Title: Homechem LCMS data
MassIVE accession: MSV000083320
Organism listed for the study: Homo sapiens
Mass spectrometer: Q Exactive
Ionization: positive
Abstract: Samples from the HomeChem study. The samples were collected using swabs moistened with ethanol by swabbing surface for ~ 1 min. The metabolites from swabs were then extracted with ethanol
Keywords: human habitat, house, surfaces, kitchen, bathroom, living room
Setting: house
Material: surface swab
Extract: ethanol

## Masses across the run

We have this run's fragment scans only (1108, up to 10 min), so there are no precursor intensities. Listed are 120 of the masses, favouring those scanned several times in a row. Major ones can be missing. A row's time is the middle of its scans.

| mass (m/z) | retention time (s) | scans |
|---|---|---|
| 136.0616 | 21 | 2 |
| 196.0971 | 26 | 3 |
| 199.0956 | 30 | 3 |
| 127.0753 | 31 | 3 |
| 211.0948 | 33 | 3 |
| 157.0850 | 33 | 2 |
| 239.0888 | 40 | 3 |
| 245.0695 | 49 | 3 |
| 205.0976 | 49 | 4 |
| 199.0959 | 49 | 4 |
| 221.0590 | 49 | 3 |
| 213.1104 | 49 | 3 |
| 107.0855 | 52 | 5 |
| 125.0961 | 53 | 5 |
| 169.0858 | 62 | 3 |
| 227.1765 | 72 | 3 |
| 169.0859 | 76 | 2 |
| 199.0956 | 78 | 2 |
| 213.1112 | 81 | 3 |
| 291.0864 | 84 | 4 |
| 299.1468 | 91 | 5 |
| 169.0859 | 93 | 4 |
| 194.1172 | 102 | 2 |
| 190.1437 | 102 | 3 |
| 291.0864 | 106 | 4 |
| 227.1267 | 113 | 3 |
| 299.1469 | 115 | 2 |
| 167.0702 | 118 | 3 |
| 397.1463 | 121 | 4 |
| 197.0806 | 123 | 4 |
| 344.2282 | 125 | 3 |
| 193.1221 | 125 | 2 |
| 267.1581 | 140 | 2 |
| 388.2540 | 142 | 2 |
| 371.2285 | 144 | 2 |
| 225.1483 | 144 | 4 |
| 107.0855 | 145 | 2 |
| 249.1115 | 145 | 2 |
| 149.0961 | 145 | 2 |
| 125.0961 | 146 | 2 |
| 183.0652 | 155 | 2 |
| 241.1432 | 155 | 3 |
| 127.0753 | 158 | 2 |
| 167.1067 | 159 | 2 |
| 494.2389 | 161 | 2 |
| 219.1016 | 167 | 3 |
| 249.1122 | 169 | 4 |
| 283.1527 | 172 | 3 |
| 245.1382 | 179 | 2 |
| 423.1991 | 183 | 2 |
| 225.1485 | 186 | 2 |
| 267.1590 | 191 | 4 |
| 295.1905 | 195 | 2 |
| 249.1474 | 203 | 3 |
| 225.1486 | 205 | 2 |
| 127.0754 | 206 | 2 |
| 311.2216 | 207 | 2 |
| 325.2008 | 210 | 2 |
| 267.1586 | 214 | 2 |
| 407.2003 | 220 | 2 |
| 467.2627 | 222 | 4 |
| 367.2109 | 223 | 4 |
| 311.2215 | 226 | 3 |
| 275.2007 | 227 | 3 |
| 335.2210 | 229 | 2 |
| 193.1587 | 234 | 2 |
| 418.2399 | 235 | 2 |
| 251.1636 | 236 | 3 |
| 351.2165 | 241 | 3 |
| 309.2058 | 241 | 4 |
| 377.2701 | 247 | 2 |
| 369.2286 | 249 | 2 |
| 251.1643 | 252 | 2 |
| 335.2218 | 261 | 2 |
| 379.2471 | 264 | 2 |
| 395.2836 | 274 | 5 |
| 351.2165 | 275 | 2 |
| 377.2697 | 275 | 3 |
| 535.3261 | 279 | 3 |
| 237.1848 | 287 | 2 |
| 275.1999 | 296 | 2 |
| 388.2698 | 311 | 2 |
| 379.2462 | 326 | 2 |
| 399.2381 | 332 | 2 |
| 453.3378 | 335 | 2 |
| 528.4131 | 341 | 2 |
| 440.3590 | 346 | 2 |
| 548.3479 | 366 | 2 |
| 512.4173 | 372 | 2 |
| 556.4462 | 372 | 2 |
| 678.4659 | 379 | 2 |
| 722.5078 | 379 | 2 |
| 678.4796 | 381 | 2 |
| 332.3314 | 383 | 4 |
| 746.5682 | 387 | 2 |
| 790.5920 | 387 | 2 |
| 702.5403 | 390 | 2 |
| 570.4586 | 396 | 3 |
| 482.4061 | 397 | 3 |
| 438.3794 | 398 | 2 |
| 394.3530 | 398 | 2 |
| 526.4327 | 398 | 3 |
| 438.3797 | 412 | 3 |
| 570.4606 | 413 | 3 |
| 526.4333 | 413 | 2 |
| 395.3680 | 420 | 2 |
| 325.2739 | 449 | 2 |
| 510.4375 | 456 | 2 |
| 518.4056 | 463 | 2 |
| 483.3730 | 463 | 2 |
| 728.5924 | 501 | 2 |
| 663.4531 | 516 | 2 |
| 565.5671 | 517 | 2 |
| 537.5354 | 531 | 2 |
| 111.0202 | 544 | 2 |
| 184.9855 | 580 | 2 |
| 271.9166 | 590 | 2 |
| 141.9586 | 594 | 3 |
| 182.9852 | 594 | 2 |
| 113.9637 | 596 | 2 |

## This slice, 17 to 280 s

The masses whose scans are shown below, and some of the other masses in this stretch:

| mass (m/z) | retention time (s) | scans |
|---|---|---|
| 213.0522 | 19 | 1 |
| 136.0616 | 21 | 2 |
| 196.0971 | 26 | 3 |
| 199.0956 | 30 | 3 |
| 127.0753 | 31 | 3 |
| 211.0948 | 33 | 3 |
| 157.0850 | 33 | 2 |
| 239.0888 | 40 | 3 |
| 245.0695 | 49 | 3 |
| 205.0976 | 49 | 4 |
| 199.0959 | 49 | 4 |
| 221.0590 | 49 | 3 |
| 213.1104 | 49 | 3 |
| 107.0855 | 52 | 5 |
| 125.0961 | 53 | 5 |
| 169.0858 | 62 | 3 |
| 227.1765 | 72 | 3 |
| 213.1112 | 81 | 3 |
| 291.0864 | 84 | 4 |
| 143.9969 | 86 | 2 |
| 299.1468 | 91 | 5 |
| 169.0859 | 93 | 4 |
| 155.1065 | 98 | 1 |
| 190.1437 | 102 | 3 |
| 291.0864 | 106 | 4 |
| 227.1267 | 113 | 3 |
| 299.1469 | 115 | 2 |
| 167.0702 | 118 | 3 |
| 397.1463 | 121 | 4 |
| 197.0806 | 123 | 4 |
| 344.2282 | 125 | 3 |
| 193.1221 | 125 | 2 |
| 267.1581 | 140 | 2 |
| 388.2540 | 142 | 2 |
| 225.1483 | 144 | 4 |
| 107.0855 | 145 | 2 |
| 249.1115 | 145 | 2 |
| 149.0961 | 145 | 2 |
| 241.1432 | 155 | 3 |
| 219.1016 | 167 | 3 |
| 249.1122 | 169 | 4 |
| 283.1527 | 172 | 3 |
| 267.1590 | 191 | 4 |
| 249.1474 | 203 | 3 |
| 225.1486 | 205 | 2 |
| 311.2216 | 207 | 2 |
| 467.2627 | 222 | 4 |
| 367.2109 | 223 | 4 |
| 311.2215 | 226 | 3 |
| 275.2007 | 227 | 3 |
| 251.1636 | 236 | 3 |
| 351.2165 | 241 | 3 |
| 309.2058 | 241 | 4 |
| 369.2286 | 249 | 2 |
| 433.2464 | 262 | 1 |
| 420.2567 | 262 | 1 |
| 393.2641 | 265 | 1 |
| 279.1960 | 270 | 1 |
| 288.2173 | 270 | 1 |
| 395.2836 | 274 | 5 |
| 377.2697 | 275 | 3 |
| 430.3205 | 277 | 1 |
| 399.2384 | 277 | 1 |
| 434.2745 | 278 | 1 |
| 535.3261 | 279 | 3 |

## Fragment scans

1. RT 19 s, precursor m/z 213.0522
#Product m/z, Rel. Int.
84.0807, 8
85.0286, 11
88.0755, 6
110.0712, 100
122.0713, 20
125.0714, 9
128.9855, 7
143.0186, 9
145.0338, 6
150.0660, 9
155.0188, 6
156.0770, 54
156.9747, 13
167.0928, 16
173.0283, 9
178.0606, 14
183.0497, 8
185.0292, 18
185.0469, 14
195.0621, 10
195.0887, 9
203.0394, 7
Small ions: 125.0714 C6H9N2O+, 122.0713 C6H8N3+, 110.0712 C5H8N3+, 88.0755 C4H10NO+, 85.0286 C4H5O2+, 84.0807 C5H10N+.

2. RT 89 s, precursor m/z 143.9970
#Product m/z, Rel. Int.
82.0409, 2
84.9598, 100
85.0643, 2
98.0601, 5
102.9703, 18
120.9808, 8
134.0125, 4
Likely inorganic or metal-containing ion.

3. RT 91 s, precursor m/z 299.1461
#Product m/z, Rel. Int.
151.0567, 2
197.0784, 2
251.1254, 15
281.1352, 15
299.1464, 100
Ion formula probably C11H19N6O4+.
Assigned peaks:
- m/z 197.0784 C6H9N6O2+
- m/z 251.1254 C10H15N6O2+ (loss of CH4O2)
- m/z 281.1352 C11H17N6O3+ (loss of H2O)
- m/z 299.1464 precursor
Structure candidates for C11H18N6O4 [M+H]+, most likely first:
- Cc1nc(NN)nc(NCC2(O)CCOC2C)c1[N+](=O)[O-] (0.26)
- something else (0.74)

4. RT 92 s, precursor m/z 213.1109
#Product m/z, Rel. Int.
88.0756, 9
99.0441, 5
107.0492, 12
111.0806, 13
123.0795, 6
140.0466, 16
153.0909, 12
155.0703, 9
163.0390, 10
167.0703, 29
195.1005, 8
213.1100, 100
Losses from the precursor: H2O to 195.1005, C2H4O2 to 153.0909. Small ions: 155.0703 C8H11O3+, 111.0806 C7H11O+, 107.0492 C7H7O+, 99.0441 C5H7O2+, 88.0756 C4H10NO+.

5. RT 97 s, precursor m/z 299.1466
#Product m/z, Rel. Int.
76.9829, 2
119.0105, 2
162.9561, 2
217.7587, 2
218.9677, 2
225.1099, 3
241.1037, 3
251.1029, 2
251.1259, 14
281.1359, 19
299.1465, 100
Ion formula probably C13H24NaO6+.
Assigned peaks:
- m/z 225.1099 C10H18NaO4+ (loss of C3H6O2)
- m/z 241.1037 C10H18NaO5+ (loss of C3H6O)
- m/z 251.1259 C12H20NaO4+ (loss of CH4O2)
- m/z 281.1359 C13H22NaO5+ (loss of H2O)
- m/z 299.1465 precursor

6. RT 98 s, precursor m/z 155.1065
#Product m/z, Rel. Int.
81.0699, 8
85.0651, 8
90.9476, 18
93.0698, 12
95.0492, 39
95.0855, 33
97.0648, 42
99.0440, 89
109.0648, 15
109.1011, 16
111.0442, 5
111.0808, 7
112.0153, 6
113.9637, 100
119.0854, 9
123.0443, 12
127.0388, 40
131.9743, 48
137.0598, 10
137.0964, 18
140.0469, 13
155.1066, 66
Ion C9H15O2+, likely [M+H]+ of C9H14O2; structure open.
Assigned peaks:
- m/z 81.0699 C6H9+ (loss of C3H6O2)
- m/z 85.0651 C5H9O+ (loss of C4H6O)
- m/z 93.0698 C7H9+ (loss of C2H6O2)
- m/z 95.0492 C6H7O+ (loss of C3H8O)
- m/z 95.0855 C7H11+ (loss of C2H4O2)
- m/z 97.0648 C6H9O+ (loss of C3H6O)
- m/z 99.0440 C5H7O2+ (loss of C4H8)
- m/z 109.0648 C7H9O+ (loss of C2H6O)
- m/z 109.1011 C8H13+ (loss of CH2O2)
- m/z 111.0442 C6H7O2+ (loss of C3H8)
- m/z 111.0808 C7H11O+ (loss of C2H4O)
- m/z 119.0854 C9H11+ (loss of 2 H2O)
- m/z 137.0964 C9H13O+ (loss of H2O)
- m/z 155.1066 precursor

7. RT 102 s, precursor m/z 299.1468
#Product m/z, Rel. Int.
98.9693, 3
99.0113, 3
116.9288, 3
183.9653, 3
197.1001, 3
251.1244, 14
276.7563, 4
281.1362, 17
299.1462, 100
Ion formula probably C13H24NaO6+.
Assigned peaks:
- m/z 251.1244 C12H20NaO4+ (loss of CH4O2)
- m/z 281.1362 C13H22NaO5+ (loss of H2O)
- m/z 299.1462 precursor

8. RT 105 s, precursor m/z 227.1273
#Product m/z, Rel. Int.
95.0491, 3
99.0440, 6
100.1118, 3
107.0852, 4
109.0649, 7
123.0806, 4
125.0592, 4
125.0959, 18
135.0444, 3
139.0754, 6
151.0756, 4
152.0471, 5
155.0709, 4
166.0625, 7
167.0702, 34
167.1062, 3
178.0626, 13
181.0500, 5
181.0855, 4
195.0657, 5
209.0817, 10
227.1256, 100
Losses from the precursor: C2H6O to 181.0855. Small ions: 155.0709 C8H11O3+, 125.0959 C8H13O+, 123.0806 C8H11O+, 109.0649 C7H9O+, 107.0852 C8H11+, 99.0440 C5H7O2+, 95.0491 C6H7O+.

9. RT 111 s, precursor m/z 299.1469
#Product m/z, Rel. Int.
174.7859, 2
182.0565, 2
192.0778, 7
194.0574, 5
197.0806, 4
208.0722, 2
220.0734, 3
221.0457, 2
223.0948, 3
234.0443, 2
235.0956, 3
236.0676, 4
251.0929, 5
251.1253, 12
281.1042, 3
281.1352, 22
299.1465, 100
Ion C13H24NaO6+, likely [M+Na]+ of C13H24O6; structure open. This scan alone may not settle the call.
Assigned peaks:
- m/z 197.0806 C10H13O4+
- m/z 223.0948 C10H16NaO4+ (loss of C3H8O2)
- m/z 251.1253 C12H20NaO4+ (loss of CH4O2)
- m/z 281.1352 C13H22NaO5+ (loss of H2O)
- m/z 299.1465 precursor

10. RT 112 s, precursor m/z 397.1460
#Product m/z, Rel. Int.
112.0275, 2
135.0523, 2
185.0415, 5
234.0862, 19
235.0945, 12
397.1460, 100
[M+Na]+ of C17H26O9; a weak lead is Dihydrosyringin, COc1cc(CCCO)cc(OC)c1OC1OC(CO)C(O)C(O)C1O or something close to it. Likely class: Organooxygen compounds.
Assigned peaks:
- m/z 185.0415 C6H10NaO5+
- m/z 234.0862 C11H15NaO4+•
- m/z 235.0945 C11H16NaO4+
- m/z 397.1460 precursor

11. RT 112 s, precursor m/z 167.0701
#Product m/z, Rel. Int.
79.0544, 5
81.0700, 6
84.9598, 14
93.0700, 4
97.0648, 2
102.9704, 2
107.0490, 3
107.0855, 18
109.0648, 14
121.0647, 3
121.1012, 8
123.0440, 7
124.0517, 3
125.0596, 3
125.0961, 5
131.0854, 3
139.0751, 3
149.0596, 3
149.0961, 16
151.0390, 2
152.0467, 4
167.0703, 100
Ion C9H11O3+, likely [M+H]+ of C9H10O3; structure open.
Assigned peaks:
- m/z 79.0544 C6H7+ (loss of C3H4O3)
- m/z 81.0700 C6H9+ (loss of C3H2O3)
- m/z 93.0700 C7H9+ (loss of C2H2O3)
- m/z 97.0648 C6H9O+ (loss of C3H2O2)
- m/z 107.0490 C7H7O+ (loss of C2H4O2)
- m/z 109.0648 C7H9O+ (loss of C2H2O2)
- m/z 121.0647 C8H9O+ (loss of CH2O2)
- m/z 123.0440 C7H7O2+ (loss of C2H4O)
- m/z 124.0517 C7H8O2+•
- m/z 125.0596 C7H9O2+ (loss of C2H2O)
- m/z 139.0751 C8H11O2+ (loss of CO)
- m/z 149.0596 C9H9O2+ (loss of H2O)
- m/z 151.0390 C8H7O3+ (loss of CH4)
- m/z 152.0467 C8H8O3+•
- m/z 167.0703 precursor

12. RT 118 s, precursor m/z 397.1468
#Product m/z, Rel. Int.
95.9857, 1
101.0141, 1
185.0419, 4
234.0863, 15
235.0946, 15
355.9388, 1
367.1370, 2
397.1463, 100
[M+Na]+ of C17H26O9; a weak lead is Dihydrosyringin, COc1cc(CCCO)cc(OC)c1OC1OC(CO)C(O)C(O)C1O or something close to it. Likely class: Organooxygen compounds.
Assigned peaks:
- m/z 185.0419 C6H10NaO5+
- m/z 234.0863 C11H15NaO4+•
- m/z 235.0946 C11H16NaO4+
- m/z 367.1370 C16H24NaO8+ (loss of CH2O)
- m/z 397.1463 precursor

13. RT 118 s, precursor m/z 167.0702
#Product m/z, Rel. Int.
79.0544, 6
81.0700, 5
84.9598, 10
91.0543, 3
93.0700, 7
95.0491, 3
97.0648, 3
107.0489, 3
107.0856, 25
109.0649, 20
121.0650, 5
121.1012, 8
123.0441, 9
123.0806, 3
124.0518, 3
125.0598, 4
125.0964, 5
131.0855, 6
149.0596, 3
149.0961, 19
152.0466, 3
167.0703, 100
Ion C9H11O3+, likely [M+H]+ of C9H10O3; structure open.
Assigned peaks:
- m/z 79.0544 C6H7+ (loss of C3H4O3)
- m/z 81.0700 C6H9+ (loss of C3H2O3)
- m/z 91.0543 C7H7+ (loss of C2H4O3)
- m/z 93.0700 C7H9+ (loss of C2H2O3)
- m/z 95.0491 C6H7O+ (loss of C3H4O2)
- m/z 97.0648 C6H9O+ (loss of C3H2O2)
- m/z 107.0489 C7H7O+ (loss of C2H4O2)
- m/z 109.0649 C7H9O+ (loss of C2H2O2)
- m/z 121.0650 C8H9O+ (loss of CH2O2)
- m/z 123.0441 C7H7O2+ (loss of C2H4O)
- m/z 123.0806 C8H11O+ (loss of CO2)
- m/z 124.0518 C7H8O2+•
- m/z 125.0598 C7H9O2+ (loss of C2H2O)
- m/z 149.0596 C9H9O2+ (loss of H2O)
- m/z 152.0466 C8H8O3+•
- m/z 167.0703 precursor

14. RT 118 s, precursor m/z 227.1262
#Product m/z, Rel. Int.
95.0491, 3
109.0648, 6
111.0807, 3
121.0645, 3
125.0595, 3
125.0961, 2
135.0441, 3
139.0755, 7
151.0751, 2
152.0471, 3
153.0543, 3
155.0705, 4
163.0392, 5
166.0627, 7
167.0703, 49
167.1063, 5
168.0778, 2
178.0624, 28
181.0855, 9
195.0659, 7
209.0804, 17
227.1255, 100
Small ions: 155.0705 C8H11O3+, 125.0961 C8H13O+, 125.0595 C7H9O2+, 111.0807 C7H11O+, 109.0648 C7H9O+, 95.0491 C6H7O+.

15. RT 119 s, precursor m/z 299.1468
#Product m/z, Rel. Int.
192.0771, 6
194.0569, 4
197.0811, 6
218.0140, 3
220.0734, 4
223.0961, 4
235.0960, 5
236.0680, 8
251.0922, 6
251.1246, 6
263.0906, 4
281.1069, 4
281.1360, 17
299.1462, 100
The ion is C13H24NaO6+. This scan alone may not settle the call.

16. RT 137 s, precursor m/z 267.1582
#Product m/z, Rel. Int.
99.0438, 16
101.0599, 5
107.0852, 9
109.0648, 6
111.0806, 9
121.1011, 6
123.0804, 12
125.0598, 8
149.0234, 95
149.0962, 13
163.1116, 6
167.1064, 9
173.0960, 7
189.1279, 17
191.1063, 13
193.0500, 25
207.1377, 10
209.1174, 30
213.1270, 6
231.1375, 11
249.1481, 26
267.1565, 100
Ion formula probably C15H23O4+.
Assigned peaks:
- m/z 99.0438 C5H7O2+
- m/z 101.0599 C5H9O2+
- m/z 107.0852 C8H11+
- m/z 109.0648 C7H9O+
- m/z 111.0806 C7H11O+
- m/z 121.1011 C9H13+
- m/z 123.0804 C8H11O+
- m/z 125.0598 C7H9O2+
- m/z 149.0962 C10H13O+
- m/z 163.1116 C11H15O+
- m/z 167.1064 C10H15O2+
- m/z 173.0960 C12H13O+
- m/z 189.1279 C13H17O+ (loss of C2H6O3)
- m/z 191.1063 C12H15O2+ (loss of C3H8O2)
- m/z 207.1377 C13H19O2+ (loss of C2H4O2)
- m/z 209.1174 C12H17O3+ (loss of C3H6O)
- m/z 213.1270 C15H17O+ (loss of 3 H2O)
- m/z 231.1375 C15H19O2+ (loss of 2 H2O)
- m/z 249.1481 C15H21O3+ (loss of H2O)
- m/z 267.1565 precursor
Structure candidates, most likely first:
- Dihydroartemisinin, CC1CCC2C(C)C(O)OC3OC4(C)CCC1C32OO4 as [M+H-H2O]+ (0.07)
- CC1=COC2OC3(C)CCC4C(C)CCC1C24OO3 as [M+H]+ (0.04)
- something else (0.89)

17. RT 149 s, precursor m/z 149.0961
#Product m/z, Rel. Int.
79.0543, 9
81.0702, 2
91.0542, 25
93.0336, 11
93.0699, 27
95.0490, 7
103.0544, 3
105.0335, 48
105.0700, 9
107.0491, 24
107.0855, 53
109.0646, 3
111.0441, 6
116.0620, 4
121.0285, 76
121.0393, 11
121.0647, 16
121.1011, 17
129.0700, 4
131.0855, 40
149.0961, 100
The ion is C10H13O+.
Assigned peaks:
- m/z 79.0543 C6H7+ (loss of C4H6O)
- m/z 91.0542 C7H7+ (loss of C3H6O)
- m/z 93.0336 C6H5O+ (loss of C4H8)
- m/z 93.0699 C7H9+ (loss of C3H4O)
- m/z 95.0490 C6H7O+ (loss of C4H6)
- m/z 105.0335 C7H5O+ (loss of C3H8)
- m/z 105.0700 C8H9+ (loss of C2H4O)
- m/z 107.0491 C7H7O+ (loss of C3H6)
- m/z 107.0855 C8H11+ (loss of C2H2O)
- m/z 121.0647 C8H9O+ (loss of C2H4)
- m/z 121.1011 C9H13+ (loss of CO)
- m/z 131.0855 C10H11+ (loss of H2O)
- m/z 149.0961 precursor

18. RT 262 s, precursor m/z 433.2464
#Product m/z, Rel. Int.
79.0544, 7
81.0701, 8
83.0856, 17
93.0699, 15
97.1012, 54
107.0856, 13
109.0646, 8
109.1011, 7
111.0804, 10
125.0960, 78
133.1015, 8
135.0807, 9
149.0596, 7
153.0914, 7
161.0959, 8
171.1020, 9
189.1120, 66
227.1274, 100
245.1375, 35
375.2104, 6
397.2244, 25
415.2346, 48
Reads as magnesium adduct ion (MgC18H39N3O5S+).

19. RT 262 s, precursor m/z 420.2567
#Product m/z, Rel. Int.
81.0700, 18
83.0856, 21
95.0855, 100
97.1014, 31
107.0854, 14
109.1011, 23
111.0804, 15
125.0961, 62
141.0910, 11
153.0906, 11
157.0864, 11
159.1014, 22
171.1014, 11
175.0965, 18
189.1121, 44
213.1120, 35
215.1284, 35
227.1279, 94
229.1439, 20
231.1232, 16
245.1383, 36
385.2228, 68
Ion formula probably C20H38NO8+.
Assigned peaks:
- m/z 81.0700 C6H9+
- m/z 83.0856 C6H11+
- m/z 95.0855 C7H11+
- m/z 97.1014 C7H13+
- m/z 107.0854 C8H11+
- m/z 109.1011 C8H13+
- m/z 111.0804 C7H11O+
- m/z 125.0961 C8H13O+
- m/z 141.0910 C8H13O2+
- m/z 153.0906 C9H13O2+
- m/z 157.0864 C8H13O3+
- m/z 159.1014 C8H15O3+
- m/z 171.1014 C9H15O3+
- m/z 175.0965 C8H15O4+
- m/z 189.1121 C9H17O4+
- m/z 213.1120 C11H17O4+
- m/z 215.1284 C11H19O4+
- m/z 227.1279 C12H19O4+
- m/z 229.1439 C12H21O4+
- m/z 231.1232 C11H19O5+
- m/z 245.1383 C12H21O5+
- m/z 385.2228 C20H33O7+ (loss of H2O + NH3)

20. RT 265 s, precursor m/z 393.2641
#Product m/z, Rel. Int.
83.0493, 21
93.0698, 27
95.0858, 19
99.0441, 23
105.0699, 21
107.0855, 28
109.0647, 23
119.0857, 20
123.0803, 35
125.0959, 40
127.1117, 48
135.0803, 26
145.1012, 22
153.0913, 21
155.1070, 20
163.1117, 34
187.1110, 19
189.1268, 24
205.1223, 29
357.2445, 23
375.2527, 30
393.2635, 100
The ion is C23H37O5+. This scan alone may not settle the call.
Assigned peaks:
- m/z 83.0493 C5H7O+
- m/z 93.0698 C7H9+
- m/z 95.0858 C7H11+
- m/z 99.0441 C5H7O2+
- m/z 105.0699 C8H9+
- m/z 107.0855 C8H11+
- m/z 109.0647 C7H9O+
- m/z 119.0857 C9H11+
- m/z 123.0803 C8H11O+
- m/z 125.0959 C8H13O+
- m/z 127.1117 C8H15O+
- m/z 135.0803 C9H11O+
- m/z 145.1012 C11H13+
- m/z 153.0913 C9H13O2+
- m/z 155.1070 C9H15O2+
- m/z 163.1117 C11H15O+
- m/z 187.1110 C13H15O+
- m/z 189.1268 C13H17O+
- m/z 205.1223 C13H17O2+
- m/z 375.2527 C23H35O4+ (loss of H2O)
- m/z 393.2635 precursor

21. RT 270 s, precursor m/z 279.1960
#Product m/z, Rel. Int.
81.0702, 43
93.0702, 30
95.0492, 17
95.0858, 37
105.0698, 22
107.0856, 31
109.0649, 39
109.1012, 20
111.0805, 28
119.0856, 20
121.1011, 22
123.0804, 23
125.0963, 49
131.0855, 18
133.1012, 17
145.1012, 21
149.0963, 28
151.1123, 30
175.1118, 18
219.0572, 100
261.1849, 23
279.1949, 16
The ion is C17H27O3+.
Assigned peaks:
- m/z 81.0702 C6H9+
- m/z 93.0702 C7H9+
- m/z 95.0492 C6H7O+
- m/z 95.0858 C7H11+
- m/z 105.0698 C8H9+
- m/z 107.0856 C8H11+
- m/z 109.0649 C7H9O+
- m/z 109.1012 C8H13+
- m/z 111.0805 C7H11O+
- m/z 119.0856 C9H11+
- m/z 121.1011 C9H13+
- m/z 123.0804 C8H11O+
- m/z 125.0963 C8H13O+
- m/z 131.0855 C10H11+
- m/z 133.1012 C10H13+
- m/z 145.1012 C11H13+
- m/z 149.0963 C10H13O+
- m/z 151.1123 C10H15O+
- m/z 175.1118 C12H15O+
- m/z 261.1849 C17H25O2+ (loss of H2O)
- m/z 279.1949 precursor

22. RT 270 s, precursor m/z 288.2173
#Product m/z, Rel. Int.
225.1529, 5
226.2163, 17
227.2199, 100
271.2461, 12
The ion is C15H30NO4+. This scan alone may not settle the call. Much of the strong signal is not assigned to this ion.

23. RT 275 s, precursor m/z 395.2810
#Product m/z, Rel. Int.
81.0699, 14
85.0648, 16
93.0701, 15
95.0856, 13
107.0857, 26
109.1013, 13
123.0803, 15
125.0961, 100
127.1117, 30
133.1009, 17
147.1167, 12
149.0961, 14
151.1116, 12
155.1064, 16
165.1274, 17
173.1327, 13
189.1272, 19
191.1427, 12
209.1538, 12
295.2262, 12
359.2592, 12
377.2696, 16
Losses from the precursor: H2O to 377.2696, 2 H2O to 359.2592. Tentative formulas, best first: C23H39O5+, score 0.77; C24H35N4O+, score 0.22. Assuming C23H39O5+: peaks explained: 377.2696 C23H37O4+, 359.2592 C23H35O3+, 295.2262 C18H31O3+, 209.1538 C13H21O2+, 191.1427 C13H19O+, 189.1272 C13H17O+, 173.1327 C13H17+, 165.1274 C11H17O+, 155.1064 C9H15O2+, 151.1116 C10H15O+, 149.0961 C10H13O+, 147.1167 C11H15+, 133.1009 C10H13+, 127.1117 C8H15O+, 125.0961 C8H13O+, 123.0803 C8H11O+, 109.1013 C8H13+, 107.0857 C8H11+, 95.0856 C7H11+, 93.0701 C7H9+, 85.0648 C5H9O+, 81.0699 C6H9+. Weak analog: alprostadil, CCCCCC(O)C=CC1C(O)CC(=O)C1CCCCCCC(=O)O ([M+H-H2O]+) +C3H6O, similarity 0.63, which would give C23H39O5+.

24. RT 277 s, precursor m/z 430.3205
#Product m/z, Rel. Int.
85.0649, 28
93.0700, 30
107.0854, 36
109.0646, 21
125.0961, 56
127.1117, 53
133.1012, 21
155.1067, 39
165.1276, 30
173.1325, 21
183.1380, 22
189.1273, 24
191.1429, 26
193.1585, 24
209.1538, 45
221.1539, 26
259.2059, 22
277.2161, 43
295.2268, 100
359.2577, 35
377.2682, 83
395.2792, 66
Small ions: 173.1325 C13H17+, 165.1276 C11H17O+, 155.1067 C9H15O2+, 133.1012 C10H13+, 127.1117 C8H15O+, 125.0961 C8H13O+, 109.0646 C7H9O+, 107.0854 C8H11+, 93.0700 C7H9+, 85.0649 C5H9O+.

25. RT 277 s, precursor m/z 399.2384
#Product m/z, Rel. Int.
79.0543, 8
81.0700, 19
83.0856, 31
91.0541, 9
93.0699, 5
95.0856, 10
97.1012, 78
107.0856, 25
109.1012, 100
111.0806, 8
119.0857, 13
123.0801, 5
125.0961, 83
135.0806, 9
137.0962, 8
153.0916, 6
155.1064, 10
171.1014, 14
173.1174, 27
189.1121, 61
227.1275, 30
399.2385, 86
Ion C21H35O7+, likely [M+H]+ of C21H34O7; structure open.
Assigned peaks:
- m/z 79.0543 C6H7+
- m/z 81.0700 C6H9+
- m/z 83.0856 C6H11+
- m/z 91.0541 C7H7+
- m/z 93.0699 C7H9+
- m/z 95.0856 C7H11+
- m/z 97.1012 C7H13+
- m/z 107.0856 C8H11+
- m/z 109.1012 C8H13+
- m/z 111.0806 C7H11O+
- m/z 119.0857 C9H11+
- m/z 123.0801 C8H11O+
- m/z 125.0961 C8H13O+
- m/z 135.0806 C9H11O+
- m/z 137.0962 C9H13O+
- m/z 153.0916 C9H13O2+
- m/z 155.1064 C9H15O2+
- m/z 171.1014 C9H15O3+
- m/z 173.1174 C9H17O3+
- m/z 189.1121 C9H17O4+
- m/z 227.1275 C12H19O4+
- m/z 399.2385 precursor

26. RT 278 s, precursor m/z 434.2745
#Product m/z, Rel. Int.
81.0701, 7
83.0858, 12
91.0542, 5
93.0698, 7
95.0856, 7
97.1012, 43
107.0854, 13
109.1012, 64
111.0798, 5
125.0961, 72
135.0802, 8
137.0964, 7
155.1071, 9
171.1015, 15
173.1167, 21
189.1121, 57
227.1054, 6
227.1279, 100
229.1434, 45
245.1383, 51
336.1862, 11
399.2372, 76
Ion C21H40NO8+, likely [M+NH4]+ of C21H36O8; structure open.
Assigned peaks:
- m/z 81.0701 C6H9+
- m/z 83.0858 C6H11+
- m/z 91.0542 C7H7+
- m/z 93.0698 C7H9+
- m/z 95.0856 C7H11+
- m/z 97.1012 C7H13+
- m/z 107.0854 C8H11+
- m/z 109.1012 C8H13+
- m/z 111.0798 C7H11O+
- m/z 125.0961 C8H13O+
- m/z 135.0802 C9H11O+
- m/z 137.0964 C9H13O+
- m/z 155.1071 C9H15O2+
- m/z 171.1015 C9H15O3+
- m/z 173.1167 C9H17O3+
- m/z 189.1121 C9H17O4+
- m/z 227.1279 C12H19O4+
- m/z 229.1434 C12H21O4+
- m/z 245.1383 C12H21O5+
- m/z 399.2372 C21H35O7+ (loss of H2O + NH3)

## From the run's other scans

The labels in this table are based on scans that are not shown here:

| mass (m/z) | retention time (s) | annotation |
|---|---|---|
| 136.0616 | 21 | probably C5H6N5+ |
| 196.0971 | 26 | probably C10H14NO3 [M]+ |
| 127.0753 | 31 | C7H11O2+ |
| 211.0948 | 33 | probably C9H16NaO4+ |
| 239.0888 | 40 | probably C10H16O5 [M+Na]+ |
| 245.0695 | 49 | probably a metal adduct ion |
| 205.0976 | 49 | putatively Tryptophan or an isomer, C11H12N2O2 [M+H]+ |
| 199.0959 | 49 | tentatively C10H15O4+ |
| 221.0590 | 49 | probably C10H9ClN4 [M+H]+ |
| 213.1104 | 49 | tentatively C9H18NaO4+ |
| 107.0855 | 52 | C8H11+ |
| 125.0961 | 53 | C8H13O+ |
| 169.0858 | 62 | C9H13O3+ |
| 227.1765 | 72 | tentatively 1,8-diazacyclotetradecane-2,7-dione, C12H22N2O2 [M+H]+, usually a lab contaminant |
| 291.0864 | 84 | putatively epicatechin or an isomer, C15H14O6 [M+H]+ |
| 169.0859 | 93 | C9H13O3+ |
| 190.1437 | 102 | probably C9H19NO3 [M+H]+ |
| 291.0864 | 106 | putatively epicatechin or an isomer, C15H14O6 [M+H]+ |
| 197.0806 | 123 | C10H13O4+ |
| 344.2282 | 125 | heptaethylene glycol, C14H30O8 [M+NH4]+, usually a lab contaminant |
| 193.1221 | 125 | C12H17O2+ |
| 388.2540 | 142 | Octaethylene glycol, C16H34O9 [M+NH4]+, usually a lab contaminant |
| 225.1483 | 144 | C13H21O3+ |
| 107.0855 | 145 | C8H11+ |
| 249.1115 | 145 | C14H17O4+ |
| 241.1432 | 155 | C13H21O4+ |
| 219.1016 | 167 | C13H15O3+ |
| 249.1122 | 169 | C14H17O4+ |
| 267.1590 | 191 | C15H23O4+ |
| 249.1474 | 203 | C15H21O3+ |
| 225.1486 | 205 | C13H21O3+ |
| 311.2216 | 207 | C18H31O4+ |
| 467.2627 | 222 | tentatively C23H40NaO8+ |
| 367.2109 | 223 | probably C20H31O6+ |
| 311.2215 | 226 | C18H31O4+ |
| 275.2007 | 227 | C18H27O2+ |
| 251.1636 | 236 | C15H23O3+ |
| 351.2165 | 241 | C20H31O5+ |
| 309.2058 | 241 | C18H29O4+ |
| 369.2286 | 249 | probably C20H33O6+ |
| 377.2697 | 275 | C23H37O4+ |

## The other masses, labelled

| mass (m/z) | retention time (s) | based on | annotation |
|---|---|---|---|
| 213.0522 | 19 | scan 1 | unlabelled |
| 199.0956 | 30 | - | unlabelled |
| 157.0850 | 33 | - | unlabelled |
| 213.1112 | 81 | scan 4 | unlabelled |
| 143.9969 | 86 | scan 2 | probably an inorganic or metal-containing ion |
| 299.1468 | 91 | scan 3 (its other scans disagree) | tentatively C11H19N6O4+ |
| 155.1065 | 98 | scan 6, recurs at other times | probably C9H14O2 [M+H]+ (perhaps background, or a peak's tail) |
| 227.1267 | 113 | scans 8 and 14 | unlabelled |
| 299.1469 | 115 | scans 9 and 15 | probably C13H24O6 [M+Na]+ |
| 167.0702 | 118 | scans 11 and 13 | probably C9H10O3 [M+H]+ |
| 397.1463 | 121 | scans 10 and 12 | tentatively Dihydrosyringin or an isomer, C17H26O9 [M+Na]+ |
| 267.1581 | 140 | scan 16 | tentatively C15H23O4+ |
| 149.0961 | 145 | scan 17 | C10H13O+ |
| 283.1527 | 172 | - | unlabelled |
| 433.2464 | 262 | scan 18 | probably a magnesium adduct ion |
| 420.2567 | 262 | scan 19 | tentatively C20H38NO8+ |
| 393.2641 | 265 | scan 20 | probably C23H37O5+ |
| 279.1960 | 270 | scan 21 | C17H27O3+ |
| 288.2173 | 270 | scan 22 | probably C15H30NO4+ (the spectrum may be mixed) |
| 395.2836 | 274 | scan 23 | unlabelled |
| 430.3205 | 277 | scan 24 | unlabelled |
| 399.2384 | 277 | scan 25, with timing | probably [M+H-H2O]+ of the molecule that gives 434.2745 (C21H36O8) |
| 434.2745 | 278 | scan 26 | probably C21H36O8 [M+NH4]+ |
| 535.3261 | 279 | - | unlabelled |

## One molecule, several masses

- At 278 s, 2 masses probably come from one molecule, C21H36O8: 434.2745 [M+NH4]+ and 399.2384 [M+H-H2O]+.